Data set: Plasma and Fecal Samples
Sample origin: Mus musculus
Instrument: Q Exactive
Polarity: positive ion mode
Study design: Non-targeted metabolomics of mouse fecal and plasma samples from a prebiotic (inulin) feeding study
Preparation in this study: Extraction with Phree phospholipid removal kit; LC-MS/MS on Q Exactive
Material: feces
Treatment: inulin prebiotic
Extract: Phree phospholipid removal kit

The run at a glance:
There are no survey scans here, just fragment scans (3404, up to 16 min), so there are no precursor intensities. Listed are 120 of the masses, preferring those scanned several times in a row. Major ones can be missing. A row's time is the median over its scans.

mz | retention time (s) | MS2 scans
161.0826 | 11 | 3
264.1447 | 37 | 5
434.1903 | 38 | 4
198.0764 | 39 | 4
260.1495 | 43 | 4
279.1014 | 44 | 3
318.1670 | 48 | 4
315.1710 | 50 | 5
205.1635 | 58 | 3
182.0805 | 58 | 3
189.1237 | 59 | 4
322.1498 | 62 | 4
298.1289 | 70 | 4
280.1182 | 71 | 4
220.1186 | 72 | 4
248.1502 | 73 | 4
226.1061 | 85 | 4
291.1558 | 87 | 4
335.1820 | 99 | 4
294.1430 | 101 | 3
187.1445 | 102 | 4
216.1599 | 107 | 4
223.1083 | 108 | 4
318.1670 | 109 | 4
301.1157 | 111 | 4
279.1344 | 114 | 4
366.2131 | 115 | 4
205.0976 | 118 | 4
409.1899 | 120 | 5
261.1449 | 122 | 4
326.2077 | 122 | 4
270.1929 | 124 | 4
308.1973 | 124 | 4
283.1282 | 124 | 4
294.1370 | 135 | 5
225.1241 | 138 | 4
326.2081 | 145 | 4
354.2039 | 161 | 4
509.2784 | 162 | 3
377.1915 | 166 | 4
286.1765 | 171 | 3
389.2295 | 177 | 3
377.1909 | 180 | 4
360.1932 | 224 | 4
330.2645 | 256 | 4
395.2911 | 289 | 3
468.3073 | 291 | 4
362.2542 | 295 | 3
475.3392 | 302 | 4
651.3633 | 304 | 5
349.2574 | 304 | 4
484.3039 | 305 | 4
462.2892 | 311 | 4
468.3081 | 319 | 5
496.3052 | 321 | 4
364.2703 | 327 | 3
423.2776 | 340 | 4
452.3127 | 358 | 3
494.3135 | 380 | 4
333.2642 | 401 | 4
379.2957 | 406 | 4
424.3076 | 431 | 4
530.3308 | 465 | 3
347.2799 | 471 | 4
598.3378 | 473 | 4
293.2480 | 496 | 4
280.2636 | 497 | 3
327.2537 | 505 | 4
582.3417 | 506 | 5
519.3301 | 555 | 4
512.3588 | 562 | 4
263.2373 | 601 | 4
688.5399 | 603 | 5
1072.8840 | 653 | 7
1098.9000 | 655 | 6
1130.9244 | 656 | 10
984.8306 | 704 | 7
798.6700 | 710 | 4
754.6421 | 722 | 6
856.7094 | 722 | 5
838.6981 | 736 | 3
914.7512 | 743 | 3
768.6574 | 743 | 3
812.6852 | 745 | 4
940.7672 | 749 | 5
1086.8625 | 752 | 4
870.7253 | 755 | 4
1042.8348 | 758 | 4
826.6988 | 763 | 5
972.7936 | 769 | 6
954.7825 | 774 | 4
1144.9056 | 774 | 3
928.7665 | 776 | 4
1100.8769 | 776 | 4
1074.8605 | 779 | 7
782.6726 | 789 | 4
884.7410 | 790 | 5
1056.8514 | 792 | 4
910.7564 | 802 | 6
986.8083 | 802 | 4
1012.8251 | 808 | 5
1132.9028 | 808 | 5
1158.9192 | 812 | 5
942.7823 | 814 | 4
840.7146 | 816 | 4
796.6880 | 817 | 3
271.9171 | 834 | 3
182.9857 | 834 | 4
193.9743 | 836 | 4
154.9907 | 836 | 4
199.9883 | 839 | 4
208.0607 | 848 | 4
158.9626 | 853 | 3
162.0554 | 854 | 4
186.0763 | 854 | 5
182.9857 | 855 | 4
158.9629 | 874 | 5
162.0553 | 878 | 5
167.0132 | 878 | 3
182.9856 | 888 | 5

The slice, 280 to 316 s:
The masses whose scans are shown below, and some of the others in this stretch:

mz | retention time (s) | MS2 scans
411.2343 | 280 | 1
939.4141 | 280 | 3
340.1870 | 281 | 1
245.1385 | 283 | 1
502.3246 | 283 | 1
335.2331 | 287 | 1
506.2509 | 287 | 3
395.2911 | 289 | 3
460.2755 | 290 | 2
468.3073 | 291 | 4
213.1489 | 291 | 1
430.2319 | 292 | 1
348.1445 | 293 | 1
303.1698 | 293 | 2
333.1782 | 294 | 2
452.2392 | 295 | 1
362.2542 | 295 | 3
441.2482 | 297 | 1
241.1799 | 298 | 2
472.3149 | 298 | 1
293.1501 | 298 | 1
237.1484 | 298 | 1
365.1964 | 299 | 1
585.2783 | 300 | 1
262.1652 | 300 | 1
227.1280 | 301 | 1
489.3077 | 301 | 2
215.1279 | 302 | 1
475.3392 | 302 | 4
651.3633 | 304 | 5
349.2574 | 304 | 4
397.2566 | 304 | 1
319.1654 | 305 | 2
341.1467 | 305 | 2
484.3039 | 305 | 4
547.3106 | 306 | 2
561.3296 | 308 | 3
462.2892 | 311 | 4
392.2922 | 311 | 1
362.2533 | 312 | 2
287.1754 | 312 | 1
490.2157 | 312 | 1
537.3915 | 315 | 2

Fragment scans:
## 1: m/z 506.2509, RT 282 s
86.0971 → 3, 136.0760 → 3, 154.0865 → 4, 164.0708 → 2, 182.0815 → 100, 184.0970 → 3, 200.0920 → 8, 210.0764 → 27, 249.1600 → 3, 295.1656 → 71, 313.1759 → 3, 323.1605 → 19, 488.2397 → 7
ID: Likely formula C25H35N3O8 ([M+H]+, ion C25H36N3O8+). Confidence 0.77.
Assigned peaks:
  154.0865 C8H12NO2+
  182.0815 C9H12NO3+
  200.0920 C9H14NO4+
  210.0764 C10H12NO4+
  295.1656 C15H23N2O4+
  323.1605 C16H23N2O5+ (loss of C9H13NO3)
  488.2397 C25H34N3O7+ (loss of H2O)

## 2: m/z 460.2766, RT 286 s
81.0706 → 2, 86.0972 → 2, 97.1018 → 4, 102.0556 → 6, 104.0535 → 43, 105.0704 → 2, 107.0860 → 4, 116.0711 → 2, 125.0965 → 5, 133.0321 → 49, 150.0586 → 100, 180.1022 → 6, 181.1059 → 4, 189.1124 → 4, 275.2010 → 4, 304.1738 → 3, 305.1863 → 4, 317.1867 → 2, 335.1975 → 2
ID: Tentative composition C20H38N5O7+. This spectrum alone may not be enough to confirm it. Some main peaks are unassigned, so the spectrum may be mixed.

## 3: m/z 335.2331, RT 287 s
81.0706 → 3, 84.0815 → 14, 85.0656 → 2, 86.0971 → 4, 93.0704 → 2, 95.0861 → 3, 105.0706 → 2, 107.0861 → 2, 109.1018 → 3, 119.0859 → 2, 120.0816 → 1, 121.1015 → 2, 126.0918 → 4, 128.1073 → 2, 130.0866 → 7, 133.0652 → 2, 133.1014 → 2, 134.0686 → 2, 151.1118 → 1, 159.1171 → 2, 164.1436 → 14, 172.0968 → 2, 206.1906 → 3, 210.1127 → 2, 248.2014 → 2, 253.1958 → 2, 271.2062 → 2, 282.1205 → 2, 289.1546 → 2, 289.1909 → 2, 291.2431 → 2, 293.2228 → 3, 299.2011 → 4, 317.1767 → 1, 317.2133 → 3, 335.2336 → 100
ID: Likely formula C19H30N2O3 ([M+H]+, ion C19H31N2O3+). Confidence 0.80.
Assigned peaks:
  81.0706 C6H9+
  84.0815 C5H10N+
  85.0656 C5H9O+
  86.0971 C5H12N+
  93.0704 C7H9+
  95.0861 C7H11+
  105.0706 C8H9+
  107.0861 C8H11+
  109.1018 C8H13+
  119.0859 C9H11+
  120.0816 C8H10N+
  121.1015 C9H13+
  126.0918 C7H12NO+
  128.1073 C7H14NO+
  130.0866 C6H12NO2+
  133.0652 C9H9O+
  133.1014 C10H13+
  151.1118 C10H15O+ (loss of C9H16N2O2)
  159.1171 C12H15+ (loss of C7H16N2O3)
  164.1436 C11H18N+ (loss of C8H13NO3)
  172.0968 C8H14NO3+ (loss of C11H17N)
  206.1906 C14H24N+ (loss of C5H7NO3)
  210.1127 C11H16NO3+ (loss of C8H15N)
  248.2014 C16H26NO+ (loss of C3H5NO2)
  289.1909 C17H25N2O2+ (loss of C2H6O)
  291.2431 C18H31N2O+ (loss of CO2)
  293.2228 C17H29N2O2+ (loss of C2H2O)
  335.2336 C19H31N2O3+ (precursor)

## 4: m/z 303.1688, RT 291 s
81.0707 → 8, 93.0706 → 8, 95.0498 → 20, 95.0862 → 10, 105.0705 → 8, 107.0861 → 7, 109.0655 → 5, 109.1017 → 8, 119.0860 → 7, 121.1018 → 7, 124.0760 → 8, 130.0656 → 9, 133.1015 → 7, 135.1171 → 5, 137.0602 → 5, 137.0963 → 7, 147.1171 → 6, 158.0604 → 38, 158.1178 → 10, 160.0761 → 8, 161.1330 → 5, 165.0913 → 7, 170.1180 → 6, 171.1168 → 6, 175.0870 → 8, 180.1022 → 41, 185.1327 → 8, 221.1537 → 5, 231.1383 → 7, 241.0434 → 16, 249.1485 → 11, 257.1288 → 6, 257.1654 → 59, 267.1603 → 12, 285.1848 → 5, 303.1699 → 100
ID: Likely formula C17H22N2O3 ([M+H]+, ion C17H23N2O3+). Confidence 0.87.
Assigned peaks:
  81.0707 C6H9+
  93.0706 C7H9+
  95.0498 C6H7O+
  95.0862 C7H11+
  105.0705 C8H9+ (loss of C9H14N2O3)
  107.0861 C8H11+ (loss of C9H12N2O3)
  109.0655 C7H9O+ (loss of C10H14N2O2)
  109.1017 C8H13+ (loss of C9H10N2O3)
  119.0860 C9H11+ (loss of C8H12N2O3)
  121.1018 C9H13+ (loss of C8H10N2O3)
  124.0760 C7H10NO+ (loss of C10H13NO2)
  130.0656 C9H8N+ (loss of C8H15NO3)
  133.1015 C10H13+ (loss of C7H10N2O3)
  135.1171 C10H15+ (loss of C7H8N2O3)
  137.0602 C8H9O2+ (loss of C9H14N2O)
  137.0963 C9H13O+ (loss of C8H10N2O2)
  147.1171 C11H15+ (loss of C6H8N2O3)
  158.0604 C10H8NO+ (loss of C7H15NO2)
  158.1178 C8H16NO2+ (loss of C9H7NO)
  160.0761 C10H10NO+ (loss of C7H13NO2)
  161.1330 C12H17+ (loss of C5H6N2O3)
  165.0913 C10H13O2+ (loss of C7H10N2O)
  170.1180 C9H16NO2+ (loss of C8H7NO)
  171.1168 C13H15+ (loss of C4H8N2O3)
  175.0870 C10H11N2O+ (loss of C7H12O2)
  180.1022 C10H14NO2+ (loss of C7H9NO)
  185.1327 C14H17+ (loss of C3H6N2O3)
  221.1537 C14H21O2+ (loss of C3H2N2O)
  231.1383 C15H19O2+ (loss of C2H4N2O)
  249.1485 C15H21O3+ (loss of C2H2N2)
  257.1288 C15H17N2O2+ (loss of C2H6O)
  257.1654 C16H21N2O+ (loss of CH2O2)
  303.1699 C17H23N2O3+ (precursor)

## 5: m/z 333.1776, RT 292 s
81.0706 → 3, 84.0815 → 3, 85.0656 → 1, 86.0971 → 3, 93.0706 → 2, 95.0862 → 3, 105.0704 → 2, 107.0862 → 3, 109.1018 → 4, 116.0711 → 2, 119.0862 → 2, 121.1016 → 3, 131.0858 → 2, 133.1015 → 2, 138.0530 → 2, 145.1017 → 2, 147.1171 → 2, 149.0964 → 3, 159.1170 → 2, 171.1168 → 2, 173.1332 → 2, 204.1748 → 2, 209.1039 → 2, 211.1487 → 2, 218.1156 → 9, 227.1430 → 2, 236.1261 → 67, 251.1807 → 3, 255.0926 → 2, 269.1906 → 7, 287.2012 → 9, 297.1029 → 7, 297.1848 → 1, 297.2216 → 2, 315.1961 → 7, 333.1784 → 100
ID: Likely formula C16H26N2O4 ([M+Na]+, ion C16H26N2NaO4+). This scan alone may not settle the call. Confidence 0.83.
Assigned peaks:
  86.0971 C5H12N+
  95.0862 C7H11+
  107.0862 C8H11+
  109.1018 C8H13+
  149.0964 C10H13O+ (loss of C6H13N2NaO3)
  218.1156 C11H17NNaO2+ (loss of C5H9NO2)
  236.1261 C11H19NNaO3+ (loss of C5H7NO)
  333.1784 C16H26N2NaO4+ (precursor)
Chance of each structure for C16H26N2O4 [M+Na]+:
  O=C(CCC(=O)N1CCCC1C(=O)O)NC1CCCCCC1, p=0.14
  not listed, p=0.86

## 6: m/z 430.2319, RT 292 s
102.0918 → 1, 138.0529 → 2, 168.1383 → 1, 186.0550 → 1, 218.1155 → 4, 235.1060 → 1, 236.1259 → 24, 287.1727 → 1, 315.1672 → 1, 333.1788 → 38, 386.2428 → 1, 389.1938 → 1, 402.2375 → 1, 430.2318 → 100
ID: Likely formula C21H33N3O5 ([M+Na]+, ion C21H33N3NaO5+). Confidence 0.80.
Assigned peaks:
  138.0529 C5H9NNaO2+
  218.1155 C11H17NNaO2+
  333.1788 C16H26N2NaO4+ (loss of C5H7NO)
  430.2318 C21H33N3NaO5+ (precursor)
Chance of each structure for C21H33N3O5 [M+Na]+:
  CC(C)CCC(=O)N1CCCC1C(=O)N1CCCC1C(=O)N1CCCC1C(=O)O (in silico), p=0.11
  not listed, p=0.89

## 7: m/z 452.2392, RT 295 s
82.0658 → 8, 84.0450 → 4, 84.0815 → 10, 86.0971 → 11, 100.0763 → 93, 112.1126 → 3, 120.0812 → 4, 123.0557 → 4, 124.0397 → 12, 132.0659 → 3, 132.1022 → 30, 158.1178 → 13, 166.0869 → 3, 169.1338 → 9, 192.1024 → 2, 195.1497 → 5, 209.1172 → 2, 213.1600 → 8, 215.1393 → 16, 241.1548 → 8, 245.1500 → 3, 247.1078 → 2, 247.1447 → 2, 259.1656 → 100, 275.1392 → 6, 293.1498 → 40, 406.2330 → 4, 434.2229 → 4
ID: Tentative composition C22H34N3O7+. Confidence 0.56.
Assigned peaks:
  82.0658 C5H8N+
  84.0815 C5H10N+
  86.0971 C5H12N+
  100.0763 C5H10NO+
  124.0397 C6H6NO2+
  132.1022 C6H14NO2+
  158.1178 C8H16NO2+
  169.1338 C9H17N2O+
  195.1497 C11H19N2O+
  213.1600 C11H21N2O2+
  215.1393 C10H19N2O3+
  241.1548 C12H21N2O3+
  259.1656 C12H23N2O4+ (loss of C10H11NO3)
  275.1392 C15H19N2O3+ (loss of C7H15NO4)
  293.1498 C15H21N2O4+ (loss of C7H13NO3)

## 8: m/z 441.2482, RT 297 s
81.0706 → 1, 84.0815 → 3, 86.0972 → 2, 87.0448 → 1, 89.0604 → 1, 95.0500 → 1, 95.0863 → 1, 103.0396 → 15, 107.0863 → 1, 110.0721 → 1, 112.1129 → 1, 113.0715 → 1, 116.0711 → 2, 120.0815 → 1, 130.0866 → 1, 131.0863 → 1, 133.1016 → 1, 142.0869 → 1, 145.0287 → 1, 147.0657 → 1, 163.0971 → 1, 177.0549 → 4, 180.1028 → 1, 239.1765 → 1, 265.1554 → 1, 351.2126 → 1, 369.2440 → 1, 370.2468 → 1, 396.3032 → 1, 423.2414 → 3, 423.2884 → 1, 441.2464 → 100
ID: Fragments with one fitting formula: 130.0866 C6H12NO2+, 120.0815 C8H10N+, 116.0711 C5H10NO2+, 113.0715 C5H9N2O+, 103.0396 C4H7O3+, 95.0863 C7H11+, 87.0448 C4H7O2+, 86.0972 C5H12N+, 84.0815 C5H10N+. Candidate ion formulas, none certain: C24H33N4O4+, score 0.09.

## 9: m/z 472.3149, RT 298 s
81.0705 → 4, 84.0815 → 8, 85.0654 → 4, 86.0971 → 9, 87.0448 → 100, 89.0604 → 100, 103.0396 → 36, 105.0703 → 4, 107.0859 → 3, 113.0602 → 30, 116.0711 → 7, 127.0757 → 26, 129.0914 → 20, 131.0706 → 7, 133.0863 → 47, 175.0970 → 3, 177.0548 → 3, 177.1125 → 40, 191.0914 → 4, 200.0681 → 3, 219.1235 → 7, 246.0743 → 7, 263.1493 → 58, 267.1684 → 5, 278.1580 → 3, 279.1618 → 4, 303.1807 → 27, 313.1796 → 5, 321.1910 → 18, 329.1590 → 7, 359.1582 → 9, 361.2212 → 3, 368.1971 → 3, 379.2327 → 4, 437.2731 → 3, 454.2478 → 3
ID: Fragments with one fitting formula: 133.0863 C6H13O3+, 131.0706 C6H11O3+, 129.0914 C7H13O2+, 127.0757 C7H11O2+, 116.0711 C5H10NO2+, 113.0602 C6H9O2+, 103.0396 C4H7O3+, 89.0604 C4H9O2+, 87.0448 C4H7O2+, 86.0971 C5H12N+, 84.0815 C5H10N+.

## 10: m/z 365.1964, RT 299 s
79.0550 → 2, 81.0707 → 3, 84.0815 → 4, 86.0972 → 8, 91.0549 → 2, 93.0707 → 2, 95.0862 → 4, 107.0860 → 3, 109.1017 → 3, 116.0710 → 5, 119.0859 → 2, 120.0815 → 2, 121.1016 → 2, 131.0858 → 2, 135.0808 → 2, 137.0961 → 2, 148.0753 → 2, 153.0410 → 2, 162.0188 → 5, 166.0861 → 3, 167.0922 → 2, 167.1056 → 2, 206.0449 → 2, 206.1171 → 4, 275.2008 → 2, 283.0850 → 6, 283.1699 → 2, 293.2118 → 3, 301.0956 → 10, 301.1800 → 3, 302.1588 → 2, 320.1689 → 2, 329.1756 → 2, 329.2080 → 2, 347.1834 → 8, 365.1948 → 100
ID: Precursor loses 2 H2O to 329.1756, CH2O2 + H2O to 301.1800. Fragments with one fitting formula: 135.0808 C9H11O+, 131.0858 C10H11+, 121.1016 C9H13+, 120.0815 C8H10N+, 119.0859 C9H11+, 116.0710 C5H10NO2+, 109.1017 C8H13+, 107.0860 C8H11+, 95.0862 C7H11+, 93.0707 C7H9+, 91.0549 C7H7+, 86.0972 C5H12N+, 84.0815 C5H10N+, 81.0707 C6H9+, 79.0550 C6H7+.

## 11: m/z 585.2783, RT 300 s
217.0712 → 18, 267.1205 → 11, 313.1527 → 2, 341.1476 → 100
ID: Candidate ion formulas, none certain: C29H42N2NaO9+, score 0.14; C26H41N4O11+, score 0.12.

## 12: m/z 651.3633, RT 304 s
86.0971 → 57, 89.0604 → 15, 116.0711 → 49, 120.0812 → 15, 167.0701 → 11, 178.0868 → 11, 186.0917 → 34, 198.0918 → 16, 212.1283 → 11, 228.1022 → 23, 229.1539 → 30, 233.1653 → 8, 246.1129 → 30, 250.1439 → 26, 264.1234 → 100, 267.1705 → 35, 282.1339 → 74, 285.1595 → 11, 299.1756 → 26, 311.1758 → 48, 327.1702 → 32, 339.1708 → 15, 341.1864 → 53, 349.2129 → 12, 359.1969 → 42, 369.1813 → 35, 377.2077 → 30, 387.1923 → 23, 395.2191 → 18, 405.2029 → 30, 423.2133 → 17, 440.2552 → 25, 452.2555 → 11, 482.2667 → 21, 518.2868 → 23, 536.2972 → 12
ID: Likely formula C32H50N4O10 ([M+H]+, ion C32H51N4O10+). Confidence 0.87.
Assigned peaks:
  86.0971 C5H12N+
  89.0604 C4H9O2+
  116.0711 C5H10NO2+
  120.0812 C8H10N+
  167.0701 C9H11O3+
  178.0868 C10H12NO2+
  186.0917 C12H12NO+
  198.0918 C13H12NO+
  212.1283 C11H18NO3+
  228.1022 C14H14NO2+
  233.1653 C14H21N2O+
  246.1129 C14H16NO3+
  250.1439 C14H20NO3+
  264.1234 C14H18NO4+
  267.1705 C14H23N2O3+
  282.1339 C14H20NO5+
  285.1595 C17H21N2O2+
  299.1756 C18H23N2O2+
  311.1758 C19H23N2O2+
  327.1702 C19H23N2O3+
  339.1708 C20H23N2O3+
  341.1864 C20H25N2O3+
  349.2129 C19H29N2O4+
  359.1969 C20H27N2O4+
  369.1813 C21H25N2O4+
  377.2077 C20H29N2O5+
  387.1923 C21H27N2O5+
  395.2191 C20H31N2O6+
  405.2029 C21H29N2O6+
  423.2133 C21H31N2O7+
  440.2552 C25H34N3O4+
  452.2555 C28H36O5+•
  482.2667 C29H38O6+•
  518.2868 C27H40N3O7+ (loss of C5H11NO3)
  536.2972 C27H42N3O8+ (loss of C5H9NO2)

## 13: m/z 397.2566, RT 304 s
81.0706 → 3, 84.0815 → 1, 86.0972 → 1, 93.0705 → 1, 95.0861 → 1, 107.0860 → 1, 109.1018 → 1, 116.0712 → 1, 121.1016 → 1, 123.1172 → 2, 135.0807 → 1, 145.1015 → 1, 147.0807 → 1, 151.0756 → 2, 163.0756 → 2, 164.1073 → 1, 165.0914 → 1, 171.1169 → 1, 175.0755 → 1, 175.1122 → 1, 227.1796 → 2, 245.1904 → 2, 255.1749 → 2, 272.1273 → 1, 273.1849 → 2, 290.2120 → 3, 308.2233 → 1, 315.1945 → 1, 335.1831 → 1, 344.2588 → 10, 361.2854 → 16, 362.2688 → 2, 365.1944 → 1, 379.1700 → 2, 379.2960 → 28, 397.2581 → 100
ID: Tentative composition C20H38NaO6+. Another ion of the same compound would help confirm this.

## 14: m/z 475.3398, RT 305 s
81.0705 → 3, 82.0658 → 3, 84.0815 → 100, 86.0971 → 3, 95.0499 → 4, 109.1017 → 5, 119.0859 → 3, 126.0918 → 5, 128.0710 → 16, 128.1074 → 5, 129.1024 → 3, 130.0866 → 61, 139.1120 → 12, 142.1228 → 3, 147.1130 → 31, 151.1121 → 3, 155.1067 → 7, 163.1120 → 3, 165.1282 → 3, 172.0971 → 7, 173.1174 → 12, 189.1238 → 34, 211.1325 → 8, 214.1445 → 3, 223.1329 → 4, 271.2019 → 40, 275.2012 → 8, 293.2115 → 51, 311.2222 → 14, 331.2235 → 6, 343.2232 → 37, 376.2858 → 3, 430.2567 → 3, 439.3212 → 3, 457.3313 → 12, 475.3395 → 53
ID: Tentative composition C24H47N2O7+. Confidence 0.59.
Assigned peaks:
  84.0815 C5H10N+
  95.0499 C6H7O+
  109.1017 C8H13+
  126.0918 C7H12NO+
  128.0710 C6H10NO2+
  128.1074 C7H14NO+
  130.0866 C6H12NO2+
  139.1120 C9H15O+
  147.1130 C6H15N2O2+
  155.1067 C9H15O2+
  172.0971 C8H14NO3+
  173.1174 C9H17O3+
  189.1238 C8H17N2O3+
  211.1325 C12H19O3+
  223.1329 C13H19O3+
  271.2019 C14H27N2O3+
  311.2222 C18H31O4+ (loss of C6H16N2O3)
  331.2235 C16H31N2O5+ (loss of C8H16O2)
  343.2232 C17H31N2O5+ (loss of C7H16O2)
  475.3395 C24H47N2O7+ (precursor)

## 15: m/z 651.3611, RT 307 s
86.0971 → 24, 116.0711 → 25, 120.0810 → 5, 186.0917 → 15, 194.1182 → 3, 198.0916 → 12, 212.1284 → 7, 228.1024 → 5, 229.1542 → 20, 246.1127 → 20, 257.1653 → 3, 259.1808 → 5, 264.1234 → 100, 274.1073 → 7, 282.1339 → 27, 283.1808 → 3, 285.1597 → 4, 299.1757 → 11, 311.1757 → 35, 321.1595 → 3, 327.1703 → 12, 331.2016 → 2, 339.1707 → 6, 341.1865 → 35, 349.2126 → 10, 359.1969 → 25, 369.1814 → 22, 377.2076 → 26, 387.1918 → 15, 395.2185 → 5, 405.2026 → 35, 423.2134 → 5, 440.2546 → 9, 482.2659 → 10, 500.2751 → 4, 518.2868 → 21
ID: Likely formula C32H50N4O10 ([M+H]+, ion C32H51N4O10+). Confidence 0.88. Likely class: Carboxylic acids and derivatives.
Assigned peaks:
  86.0971 C5H12N+
  116.0711 C5H10NO2+
  120.0810 C8H10N+
  186.0917 C12H12NO+
  198.0916 C13H12NO+
  212.1284 C11H18NO3+
  228.1024 C14H14NO2+
  229.1542 C11H21N2O3+
  246.1127 C14H16NO3+
  259.1808 C16H23N2O+
  264.1234 C14H18NO4+
  274.1073 C15H16NO4+
  282.1339 C14H20NO5+
  285.1597 C17H21N2O2+
  299.1757 C18H23N2O2+
  311.1757 C19H23N2O2+
  327.1703 C19H23N2O3+
  339.1707 C20H23N2O3+
  341.1865 C20H25N2O3+
  349.2126 C19H29N2O4+
  359.1969 C20H27N2O4+
  369.1814 C21H25N2O4+
  377.2076 C20H29N2O5+
  387.1918 C21H27N2O5+
  395.2185 C20H31N2O6+
  405.2026 C21H29N2O6+
  423.2134 C21H31N2O7+
  440.2546 C25H34N3O4+
  518.2868 C27H40N3O7+ (loss of C5H11NO3)

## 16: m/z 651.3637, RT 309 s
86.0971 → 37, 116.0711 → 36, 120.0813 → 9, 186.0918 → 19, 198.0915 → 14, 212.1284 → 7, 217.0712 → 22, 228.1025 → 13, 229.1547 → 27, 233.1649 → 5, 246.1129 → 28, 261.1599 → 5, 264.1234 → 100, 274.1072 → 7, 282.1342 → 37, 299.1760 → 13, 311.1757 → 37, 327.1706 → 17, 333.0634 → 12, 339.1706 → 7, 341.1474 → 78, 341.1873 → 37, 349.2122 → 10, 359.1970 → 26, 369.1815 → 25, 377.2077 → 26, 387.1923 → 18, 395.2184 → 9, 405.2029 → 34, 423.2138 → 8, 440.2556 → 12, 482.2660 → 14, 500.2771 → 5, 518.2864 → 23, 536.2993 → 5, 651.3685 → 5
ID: Likely formula C32H50N4O10 ([M+H]+, ion C32H51N4O10+). Confidence 0.87.
Assigned peaks:
  86.0971 C5H12N+
  116.0711 C5H10NO2+
  120.0813 C8H10N+
  186.0918 C12H12NO+
  198.0915 C13H12NO+
  212.1284 C11H18NO3+
  217.0712 C9H13O6+
  228.1025 C14H14NO2+
  229.1547 C11H21N2O3+
  233.1649 C14H21N2O+
  246.1129 C14H16NO3+
  261.1599 C15H21N2O2+
  264.1234 C14H18NO4+
  274.1072 C15H16NO4+
  282.1342 C14H20NO5+
  299.1760 C18H23N2O2+
  311.1757 C19H23N2O2+
  327.1706 C19H23N2O3+
  333.0634 C17H9N4O4+
  339.1706 C20H23N2O3+
  341.1474 C14H21N4O6+
  341.1873 C20H25N2O3+
  349.2122 C19H29N2O4+
  359.1970 C20H27N2O4+
  369.1815 C21H25N2O4+
  377.2077 C20H29N2O5+
  387.1923 C21H27N2O5+
  395.2184 C20H31N2O6+
  405.2029 C21H29N2O6+
  423.2138 C21H31N2O7+
  440.2556 C25H34N3O4+
  500.2771 C27H38N3O6+ (loss of C5H13NO4)
  518.2864 C27H40N3O7+ (loss of C5H11NO3)
  536.2993 C27H42N3O8+ (loss of C5H9NO2)
  651.3685 C32H51N4O10+ (precursor)

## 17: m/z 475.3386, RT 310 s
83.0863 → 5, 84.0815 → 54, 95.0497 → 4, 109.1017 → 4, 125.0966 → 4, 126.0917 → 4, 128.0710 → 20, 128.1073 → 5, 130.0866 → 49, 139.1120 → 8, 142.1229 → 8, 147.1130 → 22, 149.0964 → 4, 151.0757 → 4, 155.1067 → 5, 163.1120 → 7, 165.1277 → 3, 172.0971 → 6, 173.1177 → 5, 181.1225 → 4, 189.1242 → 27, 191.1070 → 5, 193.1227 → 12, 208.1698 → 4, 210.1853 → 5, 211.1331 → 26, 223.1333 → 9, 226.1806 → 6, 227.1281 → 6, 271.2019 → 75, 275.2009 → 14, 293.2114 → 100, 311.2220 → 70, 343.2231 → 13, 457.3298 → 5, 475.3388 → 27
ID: Tentative composition C24H47N2O7+. Confidence 0.59.
Assigned peaks:
  83.0863 C6H11+
  84.0815 C5H10N+
  125.0966 C8H13O+
  128.0710 C6H10NO2+
  128.1073 C7H14NO+
  130.0866 C6H12NO2+
  139.1120 C9H15O+
  142.1229 C8H16NO+
  147.1130 C6H15N2O2+
  155.1067 C9H15O2+
  163.1120 C11H15O+
  172.0971 C8H14NO3+
  173.1177 C9H17O3+
  181.1225 C11H17O2+
  189.1242 C8H17N2O3+
  191.1070 C12H15O2+
  193.1227 C12H17O2+
  210.1853 C13H24NO+
  211.1331 C12H19O3+
  223.1333 C13H19O3+
  226.1806 C13H24NO2+
  227.1281 C12H19O4+
  271.2019 C14H27N2O3+
  311.2220 C18H31O4+ (loss of C6H16N2O3)
  343.2231 C17H31N2O5+ (loss of C7H16O2)
  457.3298 C24H45N2O6+ (loss of H2O)
  475.3388 C24H47N2O7+ (precursor)

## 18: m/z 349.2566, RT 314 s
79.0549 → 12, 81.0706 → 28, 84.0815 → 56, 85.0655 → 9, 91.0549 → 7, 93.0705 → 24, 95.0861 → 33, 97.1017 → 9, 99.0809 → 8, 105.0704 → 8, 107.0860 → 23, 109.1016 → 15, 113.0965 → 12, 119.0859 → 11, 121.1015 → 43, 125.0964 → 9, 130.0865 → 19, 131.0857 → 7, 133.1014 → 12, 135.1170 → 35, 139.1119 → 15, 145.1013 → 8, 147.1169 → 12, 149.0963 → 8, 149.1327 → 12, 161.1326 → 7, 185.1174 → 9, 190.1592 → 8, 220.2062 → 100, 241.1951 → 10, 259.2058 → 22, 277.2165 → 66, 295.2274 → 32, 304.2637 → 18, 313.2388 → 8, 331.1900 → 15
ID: Fragments with one fitting formula: 161.1326 C12H17+, 149.1327 C11H17+, 147.1169 C11H15+, 145.1013 C11H13+, 135.1170 C10H15+, 133.1014 C10H13+, 131.0857 C10H11+, 125.0964 C8H13O+, 121.1015 C9H13+, 119.0859 C9H11+, 113.0965 C7H13O+, 109.1016 C8H13+, 107.0860 C8H11+, 105.0704 C8H9+, 99.0809 C6H11O+, 97.1017 C7H13+, 95.0861 C7H11+, 93.0705 C7H9+, 91.0549 C7H7+, 85.0655 C5H9O+, 84.0815 C5H10N+, 81.0706 C6H9+, 79.0549 C6H7+.

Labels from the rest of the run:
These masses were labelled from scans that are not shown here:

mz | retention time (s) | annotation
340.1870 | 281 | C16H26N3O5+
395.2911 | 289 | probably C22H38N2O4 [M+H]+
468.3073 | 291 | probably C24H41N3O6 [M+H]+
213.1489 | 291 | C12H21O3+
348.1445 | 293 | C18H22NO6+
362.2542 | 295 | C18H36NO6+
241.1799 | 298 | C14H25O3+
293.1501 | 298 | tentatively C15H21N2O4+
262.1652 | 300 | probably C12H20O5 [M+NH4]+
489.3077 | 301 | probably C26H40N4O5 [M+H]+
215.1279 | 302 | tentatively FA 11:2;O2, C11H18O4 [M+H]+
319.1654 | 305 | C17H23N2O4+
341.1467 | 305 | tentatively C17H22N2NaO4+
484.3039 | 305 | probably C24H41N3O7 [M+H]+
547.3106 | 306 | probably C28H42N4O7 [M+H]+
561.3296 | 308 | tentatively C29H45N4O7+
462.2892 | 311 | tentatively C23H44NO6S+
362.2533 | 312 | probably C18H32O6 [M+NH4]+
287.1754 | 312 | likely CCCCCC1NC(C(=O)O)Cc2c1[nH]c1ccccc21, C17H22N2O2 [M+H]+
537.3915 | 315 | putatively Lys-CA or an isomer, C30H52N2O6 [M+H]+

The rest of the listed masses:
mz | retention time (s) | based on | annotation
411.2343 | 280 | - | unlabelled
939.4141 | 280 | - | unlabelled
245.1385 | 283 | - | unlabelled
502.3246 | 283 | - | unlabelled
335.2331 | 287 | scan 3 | probably C19H30N2O3 [M+H]+
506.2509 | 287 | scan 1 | probably C25H35N3O8 [M+H]+
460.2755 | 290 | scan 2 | tentatively C20H38N5O7+ (the spectrum may be mixed)
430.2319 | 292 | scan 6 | probably C21H33N3O5 [M+Na]+
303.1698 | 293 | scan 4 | probably C17H22N2O3 [M+H]+
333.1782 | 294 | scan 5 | probably C16H26N2O4 [M+Na]+
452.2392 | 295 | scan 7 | tentatively C22H34N3O7+
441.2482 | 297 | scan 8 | unlabelled
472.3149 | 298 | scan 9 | unlabelled
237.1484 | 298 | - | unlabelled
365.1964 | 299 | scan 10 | unlabelled
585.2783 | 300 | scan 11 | unlabelled
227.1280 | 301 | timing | probably [M+H-H2O]+ of the molecule that gives 262.1652 (C12H20O5)
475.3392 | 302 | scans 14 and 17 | tentatively C24H47N2O7+
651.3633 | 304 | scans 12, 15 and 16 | probably C32H50N4O10 [M+H]+
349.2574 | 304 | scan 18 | unlabelled
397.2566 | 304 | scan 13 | tentatively C20H38NaO6+
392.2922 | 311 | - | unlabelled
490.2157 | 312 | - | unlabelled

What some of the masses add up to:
- At 300 s, 2 masses probably come from one molecule, C12H20O5: 262.1652 [M+NH4]+ and 227.1280 [M+H-H2O]+.